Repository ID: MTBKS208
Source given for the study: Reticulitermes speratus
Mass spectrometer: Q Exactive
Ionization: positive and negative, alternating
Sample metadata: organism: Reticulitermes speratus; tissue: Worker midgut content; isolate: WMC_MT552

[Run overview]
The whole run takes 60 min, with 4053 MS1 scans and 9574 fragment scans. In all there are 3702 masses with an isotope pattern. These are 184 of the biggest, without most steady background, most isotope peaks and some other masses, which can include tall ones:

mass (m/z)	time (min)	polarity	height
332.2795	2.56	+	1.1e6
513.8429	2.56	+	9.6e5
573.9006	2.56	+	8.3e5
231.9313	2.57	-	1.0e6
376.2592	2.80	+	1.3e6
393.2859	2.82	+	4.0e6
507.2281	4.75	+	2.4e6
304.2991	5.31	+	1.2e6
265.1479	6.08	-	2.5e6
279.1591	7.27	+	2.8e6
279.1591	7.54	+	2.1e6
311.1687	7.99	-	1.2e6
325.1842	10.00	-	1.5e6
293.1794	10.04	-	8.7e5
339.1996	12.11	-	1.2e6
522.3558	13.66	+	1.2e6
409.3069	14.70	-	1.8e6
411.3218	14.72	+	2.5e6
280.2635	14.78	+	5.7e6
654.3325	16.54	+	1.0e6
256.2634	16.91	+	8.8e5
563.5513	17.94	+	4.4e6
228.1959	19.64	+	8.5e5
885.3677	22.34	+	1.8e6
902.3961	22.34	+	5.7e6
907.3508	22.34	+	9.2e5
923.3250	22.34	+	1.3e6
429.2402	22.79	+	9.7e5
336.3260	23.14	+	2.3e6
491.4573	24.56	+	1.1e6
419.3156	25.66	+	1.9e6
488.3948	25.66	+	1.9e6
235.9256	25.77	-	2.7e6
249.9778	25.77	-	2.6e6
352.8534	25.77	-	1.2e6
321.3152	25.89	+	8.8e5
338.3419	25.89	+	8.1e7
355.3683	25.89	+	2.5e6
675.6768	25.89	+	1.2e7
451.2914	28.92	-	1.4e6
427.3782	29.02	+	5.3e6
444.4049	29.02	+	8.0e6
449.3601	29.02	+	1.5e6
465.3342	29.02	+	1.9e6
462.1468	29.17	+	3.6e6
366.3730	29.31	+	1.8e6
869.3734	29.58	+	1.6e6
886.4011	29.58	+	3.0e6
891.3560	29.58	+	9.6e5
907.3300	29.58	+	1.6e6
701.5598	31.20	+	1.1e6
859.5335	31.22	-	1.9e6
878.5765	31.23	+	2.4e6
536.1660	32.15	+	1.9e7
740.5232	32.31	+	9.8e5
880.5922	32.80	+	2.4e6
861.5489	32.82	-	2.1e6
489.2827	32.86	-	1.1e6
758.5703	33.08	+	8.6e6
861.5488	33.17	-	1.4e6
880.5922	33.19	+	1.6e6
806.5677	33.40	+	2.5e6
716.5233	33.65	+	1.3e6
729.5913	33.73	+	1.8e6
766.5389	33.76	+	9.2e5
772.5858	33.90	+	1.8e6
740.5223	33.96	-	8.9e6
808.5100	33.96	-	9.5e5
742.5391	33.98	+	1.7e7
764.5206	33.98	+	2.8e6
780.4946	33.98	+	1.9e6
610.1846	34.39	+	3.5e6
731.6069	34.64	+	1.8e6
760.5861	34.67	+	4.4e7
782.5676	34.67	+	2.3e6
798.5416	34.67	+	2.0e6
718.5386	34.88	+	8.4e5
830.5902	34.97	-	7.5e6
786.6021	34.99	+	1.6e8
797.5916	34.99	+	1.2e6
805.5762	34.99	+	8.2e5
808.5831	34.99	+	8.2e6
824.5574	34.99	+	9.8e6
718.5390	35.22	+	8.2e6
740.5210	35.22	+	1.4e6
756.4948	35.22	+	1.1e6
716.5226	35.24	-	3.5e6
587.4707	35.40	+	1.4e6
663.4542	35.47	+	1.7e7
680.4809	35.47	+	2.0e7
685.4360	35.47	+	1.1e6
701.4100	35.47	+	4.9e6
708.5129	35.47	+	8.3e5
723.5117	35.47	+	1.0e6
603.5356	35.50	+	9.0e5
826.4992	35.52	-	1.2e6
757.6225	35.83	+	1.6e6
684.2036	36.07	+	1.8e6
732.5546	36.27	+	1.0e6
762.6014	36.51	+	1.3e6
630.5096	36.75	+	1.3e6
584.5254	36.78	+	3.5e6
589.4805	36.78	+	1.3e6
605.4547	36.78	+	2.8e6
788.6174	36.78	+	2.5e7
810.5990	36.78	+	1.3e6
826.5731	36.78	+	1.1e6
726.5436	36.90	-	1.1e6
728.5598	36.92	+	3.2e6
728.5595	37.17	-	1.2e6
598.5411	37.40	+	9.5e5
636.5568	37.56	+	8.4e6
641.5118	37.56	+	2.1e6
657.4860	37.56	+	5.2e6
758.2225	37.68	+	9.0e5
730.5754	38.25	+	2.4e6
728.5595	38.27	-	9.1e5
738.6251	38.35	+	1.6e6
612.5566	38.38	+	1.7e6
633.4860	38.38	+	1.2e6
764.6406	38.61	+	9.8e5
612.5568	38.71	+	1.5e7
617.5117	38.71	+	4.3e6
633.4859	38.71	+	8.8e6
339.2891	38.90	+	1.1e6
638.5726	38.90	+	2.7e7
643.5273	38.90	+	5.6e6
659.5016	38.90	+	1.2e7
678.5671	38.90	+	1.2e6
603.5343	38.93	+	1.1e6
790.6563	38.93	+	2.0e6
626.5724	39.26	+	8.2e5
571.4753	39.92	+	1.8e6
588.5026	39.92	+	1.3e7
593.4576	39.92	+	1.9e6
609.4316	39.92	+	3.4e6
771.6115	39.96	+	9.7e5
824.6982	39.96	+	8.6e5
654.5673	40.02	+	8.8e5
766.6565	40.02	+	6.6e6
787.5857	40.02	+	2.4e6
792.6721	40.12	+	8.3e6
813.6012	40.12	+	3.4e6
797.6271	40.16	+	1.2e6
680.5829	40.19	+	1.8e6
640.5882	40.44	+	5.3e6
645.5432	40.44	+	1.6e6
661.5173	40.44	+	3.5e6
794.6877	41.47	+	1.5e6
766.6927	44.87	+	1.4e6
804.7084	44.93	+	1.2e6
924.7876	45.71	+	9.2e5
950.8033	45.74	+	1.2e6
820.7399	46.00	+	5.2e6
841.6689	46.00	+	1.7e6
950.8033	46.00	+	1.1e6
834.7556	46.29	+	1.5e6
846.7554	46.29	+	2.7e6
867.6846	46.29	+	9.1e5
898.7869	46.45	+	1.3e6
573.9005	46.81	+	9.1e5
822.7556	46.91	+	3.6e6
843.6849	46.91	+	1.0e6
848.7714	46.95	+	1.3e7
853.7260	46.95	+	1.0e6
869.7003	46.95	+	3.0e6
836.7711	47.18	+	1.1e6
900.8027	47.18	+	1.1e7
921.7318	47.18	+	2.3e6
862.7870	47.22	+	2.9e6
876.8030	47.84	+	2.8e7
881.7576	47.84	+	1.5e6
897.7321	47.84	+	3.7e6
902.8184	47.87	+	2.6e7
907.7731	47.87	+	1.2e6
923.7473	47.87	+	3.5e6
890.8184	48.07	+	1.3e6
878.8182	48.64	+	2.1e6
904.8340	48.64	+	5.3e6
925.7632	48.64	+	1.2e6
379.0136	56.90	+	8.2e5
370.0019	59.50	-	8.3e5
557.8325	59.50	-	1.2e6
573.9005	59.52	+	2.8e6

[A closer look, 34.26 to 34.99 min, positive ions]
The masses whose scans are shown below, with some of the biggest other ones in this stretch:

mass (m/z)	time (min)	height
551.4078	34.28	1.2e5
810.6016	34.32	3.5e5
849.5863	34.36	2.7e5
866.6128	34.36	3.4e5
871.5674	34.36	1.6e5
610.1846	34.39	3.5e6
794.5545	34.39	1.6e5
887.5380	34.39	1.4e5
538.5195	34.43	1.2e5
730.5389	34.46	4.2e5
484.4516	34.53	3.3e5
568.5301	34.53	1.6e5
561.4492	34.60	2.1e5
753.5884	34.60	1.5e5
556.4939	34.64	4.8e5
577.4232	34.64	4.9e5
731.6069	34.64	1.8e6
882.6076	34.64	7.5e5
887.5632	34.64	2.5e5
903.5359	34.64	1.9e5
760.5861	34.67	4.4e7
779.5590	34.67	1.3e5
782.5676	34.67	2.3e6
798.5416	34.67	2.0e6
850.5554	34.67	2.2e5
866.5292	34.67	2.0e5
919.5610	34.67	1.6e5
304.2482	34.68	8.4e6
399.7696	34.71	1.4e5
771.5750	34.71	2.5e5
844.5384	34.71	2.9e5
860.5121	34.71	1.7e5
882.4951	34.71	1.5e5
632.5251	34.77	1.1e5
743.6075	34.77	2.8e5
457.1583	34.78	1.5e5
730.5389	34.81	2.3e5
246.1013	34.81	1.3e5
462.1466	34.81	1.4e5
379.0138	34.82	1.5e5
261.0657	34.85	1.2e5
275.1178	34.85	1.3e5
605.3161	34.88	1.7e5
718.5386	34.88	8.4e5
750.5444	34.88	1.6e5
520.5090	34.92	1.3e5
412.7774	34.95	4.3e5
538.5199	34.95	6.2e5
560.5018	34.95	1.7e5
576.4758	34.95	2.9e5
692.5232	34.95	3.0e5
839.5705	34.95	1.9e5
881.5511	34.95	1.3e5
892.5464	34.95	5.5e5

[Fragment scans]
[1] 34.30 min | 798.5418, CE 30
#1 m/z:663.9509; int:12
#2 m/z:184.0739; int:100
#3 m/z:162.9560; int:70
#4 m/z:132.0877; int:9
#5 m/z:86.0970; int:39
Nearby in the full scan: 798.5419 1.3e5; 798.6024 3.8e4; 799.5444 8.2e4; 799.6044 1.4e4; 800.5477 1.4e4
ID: Tentatively the lipid PC 34:1 (C42H82NO8P, [M+K]+). Another ion of the same compound would help confirm this.
Assigned peaks:
- 86.0970 = C5H12N+
- 162.9560 = C2H5KO4P+

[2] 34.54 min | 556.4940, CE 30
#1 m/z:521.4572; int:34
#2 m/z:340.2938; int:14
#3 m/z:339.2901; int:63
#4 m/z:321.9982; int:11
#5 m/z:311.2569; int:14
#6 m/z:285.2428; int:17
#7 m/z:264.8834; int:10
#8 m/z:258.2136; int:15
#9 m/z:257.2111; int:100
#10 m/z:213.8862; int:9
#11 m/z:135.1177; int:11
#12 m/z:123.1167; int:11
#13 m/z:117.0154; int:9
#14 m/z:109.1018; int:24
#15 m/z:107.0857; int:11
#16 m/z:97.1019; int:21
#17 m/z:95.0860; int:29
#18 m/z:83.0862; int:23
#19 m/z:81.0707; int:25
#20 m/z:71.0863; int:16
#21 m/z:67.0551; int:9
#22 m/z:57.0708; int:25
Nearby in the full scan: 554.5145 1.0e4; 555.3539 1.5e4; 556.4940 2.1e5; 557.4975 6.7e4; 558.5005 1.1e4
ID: diacylglycerol; DG 12:0_18:1; C33H62O5; [M+NH4]+.
Assigned peaks:
- 57.0708 = C4H9+
- 67.0551 = C5H7+
- 71.0863 = C5H11+
- 81.0707 = C6H9+
- 83.0862 = C6H11+
- 95.0860 = C7H11+
- 97.1019 = C7H13+
- 107.0857 = C8H11+
- 109.1018 = C8H13+
- 123.1167 = C9H15+
- 135.1177 = C10H15+
- 257.2111 = C15H29O3+
- 285.2428 = C17H33O3+
- 339.2901 = C21H39O3+
- 521.4572 = C33H61O4+ (H2O + NH3 lost)

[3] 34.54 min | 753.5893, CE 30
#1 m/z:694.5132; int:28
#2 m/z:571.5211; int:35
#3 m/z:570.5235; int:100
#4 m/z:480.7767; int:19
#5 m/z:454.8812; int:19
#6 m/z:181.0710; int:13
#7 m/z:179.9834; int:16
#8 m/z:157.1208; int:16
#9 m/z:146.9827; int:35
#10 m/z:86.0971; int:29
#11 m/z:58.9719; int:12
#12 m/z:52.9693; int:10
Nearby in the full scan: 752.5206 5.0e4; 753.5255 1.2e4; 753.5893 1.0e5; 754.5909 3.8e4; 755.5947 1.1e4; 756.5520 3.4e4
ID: Lipid SM 36:1;O2 (C41H83N2O6P, [M+Na]+); chains and positions are not fixed.
Assigned peaks:
- 86.0971 = C5H12N+
- 146.9827 = C2H5NaO4P+
- 570.5235 = C36H69NNaO2+ (C5H14NO4P lost)

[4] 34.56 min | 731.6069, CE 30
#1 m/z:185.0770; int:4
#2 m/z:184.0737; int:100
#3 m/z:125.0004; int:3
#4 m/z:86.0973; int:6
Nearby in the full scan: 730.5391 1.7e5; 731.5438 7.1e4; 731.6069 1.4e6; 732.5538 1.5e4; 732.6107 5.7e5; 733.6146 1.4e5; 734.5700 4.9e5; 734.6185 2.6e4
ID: Elutes with scan 3, and together they fit one molecule, C41H83N2O6P, as [M+Na]+ there and [M+H]+ here. SM 36:1;O2, C41H83N2O6P, [M+H]+; sphingomyelin by its class-specific fragments. Only the total of carbons and double bonds is known.
Assigned peaks:
- 86.0973 = C5H12N+
- 184.0737 = C5H15NO4P+

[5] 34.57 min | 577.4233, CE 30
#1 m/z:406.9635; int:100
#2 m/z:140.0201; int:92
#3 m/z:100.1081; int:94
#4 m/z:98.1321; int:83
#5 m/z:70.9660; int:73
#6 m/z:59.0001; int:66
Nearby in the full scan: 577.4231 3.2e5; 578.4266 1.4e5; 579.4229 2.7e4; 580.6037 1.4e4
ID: Elutes with scan 2, and together they fit one molecule, C33H62O5, as [M+NH4]+ there and [M+K]+ here. That would make the ion C33H62KO5+.

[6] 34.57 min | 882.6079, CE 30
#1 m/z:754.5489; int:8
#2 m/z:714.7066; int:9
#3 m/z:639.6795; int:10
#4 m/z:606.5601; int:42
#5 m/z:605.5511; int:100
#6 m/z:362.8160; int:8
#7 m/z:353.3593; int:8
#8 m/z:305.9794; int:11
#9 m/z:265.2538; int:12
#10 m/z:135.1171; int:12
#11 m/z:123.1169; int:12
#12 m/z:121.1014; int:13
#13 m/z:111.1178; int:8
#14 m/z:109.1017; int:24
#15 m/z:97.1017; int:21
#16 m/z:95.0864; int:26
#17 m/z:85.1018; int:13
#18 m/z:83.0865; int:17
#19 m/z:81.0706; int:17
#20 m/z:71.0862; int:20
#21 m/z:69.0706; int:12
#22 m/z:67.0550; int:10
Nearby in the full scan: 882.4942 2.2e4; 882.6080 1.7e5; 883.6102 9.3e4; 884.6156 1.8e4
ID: Tentative composition C45H89NO13P+. Likely class: Glycerophospholipids.
Assigned peaks:
- 67.0550 = C5H7+
- 69.0706 = C5H9+
- 71.0862 = C5H11+
- 81.0706 = C6H9+
- 83.0865 = C6H11+
- 85.1018 = C6H13+
- 95.0864 = C7H11+
- 97.1017 = C7H13+
- 109.1017 = C8H13+
- 111.1178 = C8H15+
- 121.1014 = C9H13+
- 123.1169 = C9H15+
- 135.1171 = C10H15+
- 265.2538 = C18H33O+
- 605.5511 = C39H73O4+
- 606.5601 = C35H77NO4P+
- 754.5489 = C42H76NO10+

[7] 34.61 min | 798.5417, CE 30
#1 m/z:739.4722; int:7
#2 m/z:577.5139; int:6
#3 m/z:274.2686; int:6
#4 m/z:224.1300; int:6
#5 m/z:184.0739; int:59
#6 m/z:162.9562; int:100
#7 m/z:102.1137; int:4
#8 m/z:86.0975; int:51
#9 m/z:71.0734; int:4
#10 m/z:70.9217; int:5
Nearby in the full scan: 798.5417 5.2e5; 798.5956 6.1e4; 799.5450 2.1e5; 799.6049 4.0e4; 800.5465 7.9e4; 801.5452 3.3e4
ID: Ion C42H82KNO8P+, likely [M+K]+ of C42H82NO8P; structure open. Likely class: Glycerophospholipids.
Assigned peaks:
- 86.0975 = C5H12N+
- 162.9562 = C2H5KO4P+

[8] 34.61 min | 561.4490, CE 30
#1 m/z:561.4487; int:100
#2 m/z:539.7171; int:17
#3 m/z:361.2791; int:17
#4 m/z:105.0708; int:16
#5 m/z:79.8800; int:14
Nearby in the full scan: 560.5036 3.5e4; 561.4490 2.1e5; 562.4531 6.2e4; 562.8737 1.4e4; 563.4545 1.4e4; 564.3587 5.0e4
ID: Comes out with scan 2, and together they fit one molecule, C33H62O5, as [M+NH4]+ there and [M+Na]+ here. The ion is then C33H62NaO5+.

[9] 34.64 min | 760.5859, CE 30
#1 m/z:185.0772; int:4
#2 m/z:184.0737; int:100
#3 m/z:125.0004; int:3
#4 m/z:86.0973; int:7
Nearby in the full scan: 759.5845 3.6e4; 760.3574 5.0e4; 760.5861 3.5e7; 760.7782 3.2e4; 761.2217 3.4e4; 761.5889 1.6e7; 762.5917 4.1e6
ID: This mass peaks at the same time as that of scan 1, and the two masses fit one molecule, C42H82NO8P, as [M+K]+ there and [M+H]+ here. [M+H]+ of PC 34:1, C42H82NO8P (rule-based lipid annotation).
Assigned peaks:
- 86.0973 = C5H12N+
- 184.0737 = C5H15NO4P+

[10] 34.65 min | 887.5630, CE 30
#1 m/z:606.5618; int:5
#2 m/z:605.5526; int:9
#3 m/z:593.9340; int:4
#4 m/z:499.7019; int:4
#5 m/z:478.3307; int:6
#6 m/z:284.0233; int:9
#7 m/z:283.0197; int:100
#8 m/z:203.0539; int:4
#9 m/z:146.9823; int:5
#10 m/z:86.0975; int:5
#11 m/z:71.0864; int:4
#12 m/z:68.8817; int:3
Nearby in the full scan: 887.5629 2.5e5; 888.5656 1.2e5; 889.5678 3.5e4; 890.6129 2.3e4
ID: Comes out with scan 6, and the two masses fit one molecule, C45H85O13P, as [M+NH4]+ there and [M+Na]+ here. That would make the ion C45H85NaO13P+.
Assigned peaks:
- 146.9823 = C2H5NaO4P+
- 203.0539 = C6H12NaO6+
- 283.0197 = C6H13NaO9P+
- 605.5526 = C39H73O4+

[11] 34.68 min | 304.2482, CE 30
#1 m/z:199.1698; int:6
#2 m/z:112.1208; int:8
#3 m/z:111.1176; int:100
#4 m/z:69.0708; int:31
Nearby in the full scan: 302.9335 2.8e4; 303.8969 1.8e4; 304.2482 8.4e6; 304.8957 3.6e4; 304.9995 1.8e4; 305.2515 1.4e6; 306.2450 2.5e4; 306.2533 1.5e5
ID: Likely 2,2,4-Trimethyl-1,3-pentadienol diisobutyrate, CC(C)C(=O)OCC(C)(C)C(OC(=O)C(C)C)C(C)C (C16H30O4, [M+NH4]+). Likely class: Carboxylic acids and derivatives.
Structure candidates for C16H30O4 [M+NH4]+, most likely first:
- 2,2,4-Trimethyl-1,3-pentadienol diisobutyrate, CC(C)C(=O)OCC(C)(C)C(OC(=O)C(C)C)C(C)C, p=0.87
- (3-butanoyloxy-2,2,4-trimethylpentyl) butanoate, CCCC(=O)OCC(C)(C)C(OC(=O)CCC)C(C)C, p=0.04
- something else, p=0.09
Assigned peaks:
- 69.0708 = C5H9+
- 111.1176 = C8H15+ (C8H19NO4 lost)
- 199.1698 = C12H23O2+ (C4H11NO2 lost)

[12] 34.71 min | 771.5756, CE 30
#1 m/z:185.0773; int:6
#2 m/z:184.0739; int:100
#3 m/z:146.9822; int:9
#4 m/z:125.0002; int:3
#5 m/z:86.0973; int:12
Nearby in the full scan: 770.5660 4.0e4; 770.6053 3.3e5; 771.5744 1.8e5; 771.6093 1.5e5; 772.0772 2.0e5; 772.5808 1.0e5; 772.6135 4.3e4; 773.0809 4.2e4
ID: Reads as multiply charged ion. Another ion of the same compound would help confirm this. The spectrum may be mixed.

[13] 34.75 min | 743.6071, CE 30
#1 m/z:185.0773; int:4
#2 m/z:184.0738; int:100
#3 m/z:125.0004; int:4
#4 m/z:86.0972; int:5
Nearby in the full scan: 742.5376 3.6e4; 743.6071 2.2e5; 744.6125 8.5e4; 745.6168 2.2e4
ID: [M+H]+ of SM 37:2;O2, C42H83N2O6P (rule-based lipid annotation). Only the total of carbons and double bonds is known.
Assigned peaks:
- 86.0972 = C5H12N+
- 184.0738 = C5H15NO4P+

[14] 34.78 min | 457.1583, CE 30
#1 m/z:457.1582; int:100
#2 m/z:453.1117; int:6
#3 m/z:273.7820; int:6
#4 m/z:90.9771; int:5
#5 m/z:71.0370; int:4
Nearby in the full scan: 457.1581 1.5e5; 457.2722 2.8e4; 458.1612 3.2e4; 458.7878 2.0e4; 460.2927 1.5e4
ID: Tentative composition C21H26N2NaO8+. Another ion of the same compound would help confirm this.

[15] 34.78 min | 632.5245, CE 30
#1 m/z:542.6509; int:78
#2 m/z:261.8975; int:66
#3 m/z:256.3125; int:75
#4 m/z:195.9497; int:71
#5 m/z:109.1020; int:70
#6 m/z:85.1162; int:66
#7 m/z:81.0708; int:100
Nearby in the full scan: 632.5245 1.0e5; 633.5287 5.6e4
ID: Tentative composition C39H70NO5+. This scan alone may not settle the call. Much of the strong signal is not assigned to this ion.

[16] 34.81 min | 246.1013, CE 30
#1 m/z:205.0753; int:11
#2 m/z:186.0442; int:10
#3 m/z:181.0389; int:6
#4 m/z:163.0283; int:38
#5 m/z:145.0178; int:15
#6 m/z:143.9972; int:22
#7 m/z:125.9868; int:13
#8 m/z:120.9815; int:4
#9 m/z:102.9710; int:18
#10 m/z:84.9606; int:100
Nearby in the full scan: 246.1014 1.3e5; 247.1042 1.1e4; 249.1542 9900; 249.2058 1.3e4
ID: Probably not a sample metabolite as such: calcium adduct ion, CaC9H20NO4+.

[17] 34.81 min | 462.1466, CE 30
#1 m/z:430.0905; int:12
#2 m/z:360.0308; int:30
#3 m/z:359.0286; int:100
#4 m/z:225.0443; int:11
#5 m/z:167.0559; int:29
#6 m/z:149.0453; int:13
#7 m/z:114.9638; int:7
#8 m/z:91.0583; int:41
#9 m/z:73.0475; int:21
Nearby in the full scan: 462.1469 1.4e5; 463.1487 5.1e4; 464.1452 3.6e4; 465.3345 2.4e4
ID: Reads as siloxane background ion.

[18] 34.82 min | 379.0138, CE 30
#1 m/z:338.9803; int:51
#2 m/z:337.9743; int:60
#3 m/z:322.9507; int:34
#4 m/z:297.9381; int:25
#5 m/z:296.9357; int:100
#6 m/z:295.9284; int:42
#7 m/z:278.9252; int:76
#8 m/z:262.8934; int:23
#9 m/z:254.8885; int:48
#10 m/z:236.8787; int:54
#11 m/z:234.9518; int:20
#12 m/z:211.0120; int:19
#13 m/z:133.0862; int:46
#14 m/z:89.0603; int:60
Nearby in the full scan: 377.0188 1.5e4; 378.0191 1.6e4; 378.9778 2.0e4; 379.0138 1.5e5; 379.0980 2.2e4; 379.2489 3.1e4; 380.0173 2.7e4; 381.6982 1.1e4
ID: Reads as inorganic or metal-containing ion.

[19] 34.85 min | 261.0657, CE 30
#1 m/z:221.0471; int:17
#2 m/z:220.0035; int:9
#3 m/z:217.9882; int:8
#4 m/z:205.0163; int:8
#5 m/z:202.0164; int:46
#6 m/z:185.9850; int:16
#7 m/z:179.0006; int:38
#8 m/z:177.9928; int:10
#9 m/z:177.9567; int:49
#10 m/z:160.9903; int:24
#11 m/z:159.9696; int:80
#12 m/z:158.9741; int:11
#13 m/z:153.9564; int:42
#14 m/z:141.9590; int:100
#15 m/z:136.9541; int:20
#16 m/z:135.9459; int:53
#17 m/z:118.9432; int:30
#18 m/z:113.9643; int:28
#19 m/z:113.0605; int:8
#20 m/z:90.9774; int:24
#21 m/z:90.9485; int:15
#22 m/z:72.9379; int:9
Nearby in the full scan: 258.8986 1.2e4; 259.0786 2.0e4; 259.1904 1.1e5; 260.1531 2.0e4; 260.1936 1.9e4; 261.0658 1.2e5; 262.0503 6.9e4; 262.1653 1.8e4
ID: Probably not a sample metabolite as such: iron adduct ion, FeC9H19NO4+.

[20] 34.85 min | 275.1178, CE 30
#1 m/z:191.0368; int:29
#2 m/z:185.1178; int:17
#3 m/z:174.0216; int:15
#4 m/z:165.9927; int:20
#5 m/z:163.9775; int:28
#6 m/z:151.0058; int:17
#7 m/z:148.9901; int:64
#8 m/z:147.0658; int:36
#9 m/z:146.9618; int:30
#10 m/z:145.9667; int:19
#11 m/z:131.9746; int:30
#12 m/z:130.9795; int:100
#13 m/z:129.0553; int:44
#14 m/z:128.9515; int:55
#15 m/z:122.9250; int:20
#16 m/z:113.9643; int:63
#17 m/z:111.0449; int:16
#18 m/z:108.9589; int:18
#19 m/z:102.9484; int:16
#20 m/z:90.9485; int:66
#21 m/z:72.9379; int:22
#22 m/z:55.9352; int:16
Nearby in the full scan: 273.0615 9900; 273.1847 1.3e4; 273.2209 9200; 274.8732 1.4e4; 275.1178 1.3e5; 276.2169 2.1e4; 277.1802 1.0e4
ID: Probably not a sample metabolite as such: iron adduct ion, FeC11H25NO3+.

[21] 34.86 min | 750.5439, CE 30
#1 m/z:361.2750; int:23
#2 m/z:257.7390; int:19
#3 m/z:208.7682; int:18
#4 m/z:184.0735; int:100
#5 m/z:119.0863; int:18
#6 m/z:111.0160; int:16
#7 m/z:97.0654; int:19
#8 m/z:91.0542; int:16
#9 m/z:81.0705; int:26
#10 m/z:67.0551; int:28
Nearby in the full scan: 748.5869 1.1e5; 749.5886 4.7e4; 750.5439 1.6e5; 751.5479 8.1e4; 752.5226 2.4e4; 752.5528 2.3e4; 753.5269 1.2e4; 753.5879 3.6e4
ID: Tentative composition C43H77NO7P+.
Assigned peaks:
- 67.0551 = C5H7+
- 81.0705 = C6H9+
- 91.0542 = C7H7+
- 97.0654 = C6H9O+
- 119.0863 = C9H11+
- 184.0735 = C5H15NO4P+
- 361.2750 = C23H37O3+

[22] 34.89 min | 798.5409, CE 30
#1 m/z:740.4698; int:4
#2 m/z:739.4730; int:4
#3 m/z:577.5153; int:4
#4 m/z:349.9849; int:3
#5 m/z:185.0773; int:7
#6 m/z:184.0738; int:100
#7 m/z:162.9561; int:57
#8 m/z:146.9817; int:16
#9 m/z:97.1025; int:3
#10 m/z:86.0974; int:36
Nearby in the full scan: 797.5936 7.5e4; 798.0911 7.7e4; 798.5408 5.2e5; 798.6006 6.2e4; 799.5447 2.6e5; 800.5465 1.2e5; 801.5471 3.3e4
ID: This mass peaks at the same time as that of scan 9, and the two masses fit one molecule, C42H82NO8P, as [M+H]+ there and [M+K]+ here. Likely the lipid PC 34:1 (C42H82NO8P, [M+K]+). Another ion of the same compound would help confirm this.
Assigned peaks:
- 86.0974 = C5H12N+
- 162.9561 = C2H5KO4P+

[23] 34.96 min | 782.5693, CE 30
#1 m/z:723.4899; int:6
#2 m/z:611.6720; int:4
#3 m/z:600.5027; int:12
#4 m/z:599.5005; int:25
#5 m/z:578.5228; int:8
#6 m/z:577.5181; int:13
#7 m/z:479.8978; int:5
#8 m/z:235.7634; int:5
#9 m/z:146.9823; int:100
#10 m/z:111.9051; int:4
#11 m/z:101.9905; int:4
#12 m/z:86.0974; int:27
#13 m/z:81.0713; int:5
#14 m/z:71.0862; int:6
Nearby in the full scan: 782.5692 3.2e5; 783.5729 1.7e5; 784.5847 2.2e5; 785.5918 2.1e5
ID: This mass peaks at the same time as that of scan 9, and the two masses fit one molecule, C42H82NO8P, as [M+H]+ there and [M+Na]+ here. Likely the lipid PC 34:1 (C42H82NO8P, [M+Na]+).
Assigned peaks:
- 71.0862 = C5H11+
- 86.0974 = C5H12N+
- 146.9823 = C2H5NaO4P+
- 577.5181 = C35H70NaO4+

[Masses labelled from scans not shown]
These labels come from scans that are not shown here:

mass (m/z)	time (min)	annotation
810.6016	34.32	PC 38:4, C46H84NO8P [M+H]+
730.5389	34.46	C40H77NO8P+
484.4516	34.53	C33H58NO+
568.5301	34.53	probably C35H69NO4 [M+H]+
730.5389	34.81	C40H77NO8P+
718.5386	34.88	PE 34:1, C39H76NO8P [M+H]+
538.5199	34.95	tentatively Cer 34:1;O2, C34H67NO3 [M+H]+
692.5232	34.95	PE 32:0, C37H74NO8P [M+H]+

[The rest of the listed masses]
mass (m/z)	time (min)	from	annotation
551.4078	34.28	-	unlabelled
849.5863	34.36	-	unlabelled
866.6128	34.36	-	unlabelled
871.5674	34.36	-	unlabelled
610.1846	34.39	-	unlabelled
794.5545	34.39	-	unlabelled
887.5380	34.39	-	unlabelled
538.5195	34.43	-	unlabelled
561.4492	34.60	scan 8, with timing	probably [M+Na]+ of the molecule that gives 556.4939 (DG 12:0_18:1)
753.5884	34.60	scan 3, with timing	probably [M+Na]+ of the molecule that gives 731.6069 (SM 36:1;O2)
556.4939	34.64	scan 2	DG 12:0_18:1, C33H62O5 [M+NH4]+
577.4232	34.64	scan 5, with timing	probably [M+K]+ of the molecule that gives 556.4939 (DG 12:0_18:1)
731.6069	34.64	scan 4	SM 36:1;O2, C41H83N2O6P [M+H]+
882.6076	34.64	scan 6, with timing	probably [M+NH4]+ of the molecule that gives 887.5632 (C45H85O13P)
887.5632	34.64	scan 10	probably C45H85O13P [M+Na]+
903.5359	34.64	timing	probably [M+K]+ of the molecule that gives 887.5632 (C45H85O13P)
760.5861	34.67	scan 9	PC 34:1, C42H82NO8P [M+H]+
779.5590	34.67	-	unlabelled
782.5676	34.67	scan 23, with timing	probably [M+Na]+ of the molecule that gives 760.5861 (PC 34:1)
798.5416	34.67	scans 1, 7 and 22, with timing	probably [M+K]+ of the molecule that gives 760.5861 (PC 34:1)
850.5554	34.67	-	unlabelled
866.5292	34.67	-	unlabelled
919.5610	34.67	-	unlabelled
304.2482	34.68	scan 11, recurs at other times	likely 2,2,4-Trimethyl-1,3-pentadienol diisobutyrate, C16H30O4 [M+NH4]+, usually a lab contaminant (perhaps background, or a peak's tail)
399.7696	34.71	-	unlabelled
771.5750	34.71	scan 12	probably a multiply charged ion
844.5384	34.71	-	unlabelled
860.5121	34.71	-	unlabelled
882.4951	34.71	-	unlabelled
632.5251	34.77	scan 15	tentatively C39H70NO5+ (the spectrum may be mixed)
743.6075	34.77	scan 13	SM 37:2;O2, C42H83N2O6P [M+H]+
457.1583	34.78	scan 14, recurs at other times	tentatively C21H26N2NaO8+ (perhaps background, or a peak's tail)
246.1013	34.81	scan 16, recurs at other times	probably a calcium adduct ion (perhaps background, or a peak's tail)
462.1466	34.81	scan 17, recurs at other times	probably a siloxane background ion (perhaps background, or a peak's tail)
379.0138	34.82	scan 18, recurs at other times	probably an inorganic or metal-containing ion (perhaps background, or a peak's tail)
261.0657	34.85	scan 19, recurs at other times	probably an iron adduct ion (perhaps background, or a peak's tail)
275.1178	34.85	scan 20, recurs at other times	probably an iron adduct ion (perhaps background, or a peak's tail)
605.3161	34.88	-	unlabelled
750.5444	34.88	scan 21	tentatively C43H77NO7P+
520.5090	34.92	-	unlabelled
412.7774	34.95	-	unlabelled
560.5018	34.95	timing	probably [M+Na]+ of the molecule that gives 538.5199 (tentatively Cer 34:1;O2)
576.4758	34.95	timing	probably [M+K]+ of the molecule that gives 538.5199 (tentatively Cer 34:1;O2)
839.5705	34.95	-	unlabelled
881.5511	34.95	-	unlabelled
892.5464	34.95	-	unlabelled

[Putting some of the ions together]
- At 34.64 min, 2 masses probably come from one molecule, SM 36:1;O2 (C41H83N2O6P): 731.6069 [M+H]+ and 753.5884 [M+Na]+.
- At 34.64 min, 3 masses probably come from one molecule, DG 12:0_18:1 (C33H62O5): 556.4939 [M+NH4]+, 561.4492 [M+Na]+ and 577.4232 [M+K]+.
- At 34.64 min, 3 masses probably come from one molecule, C45H85O13P: 887.5632 [M+Na]+, 882.6076 [M+NH4]+ and 903.5359 [M+K]+.
- At 34.67 min, 3 masses probably come from one molecule, PC 34:1 (C42H82NO8P): 760.5861 [M+H]+, 782.5676 [M+Na]+ and 798.5416 [M+K]+.
- At 34.95 min, 3 masses probably come from one molecule, tentatively Cer 34:1;O2 (C34H67NO3): 538.5199 [M+H]+, 560.5018 [M+Na]+ and 576.4758 [M+K]+.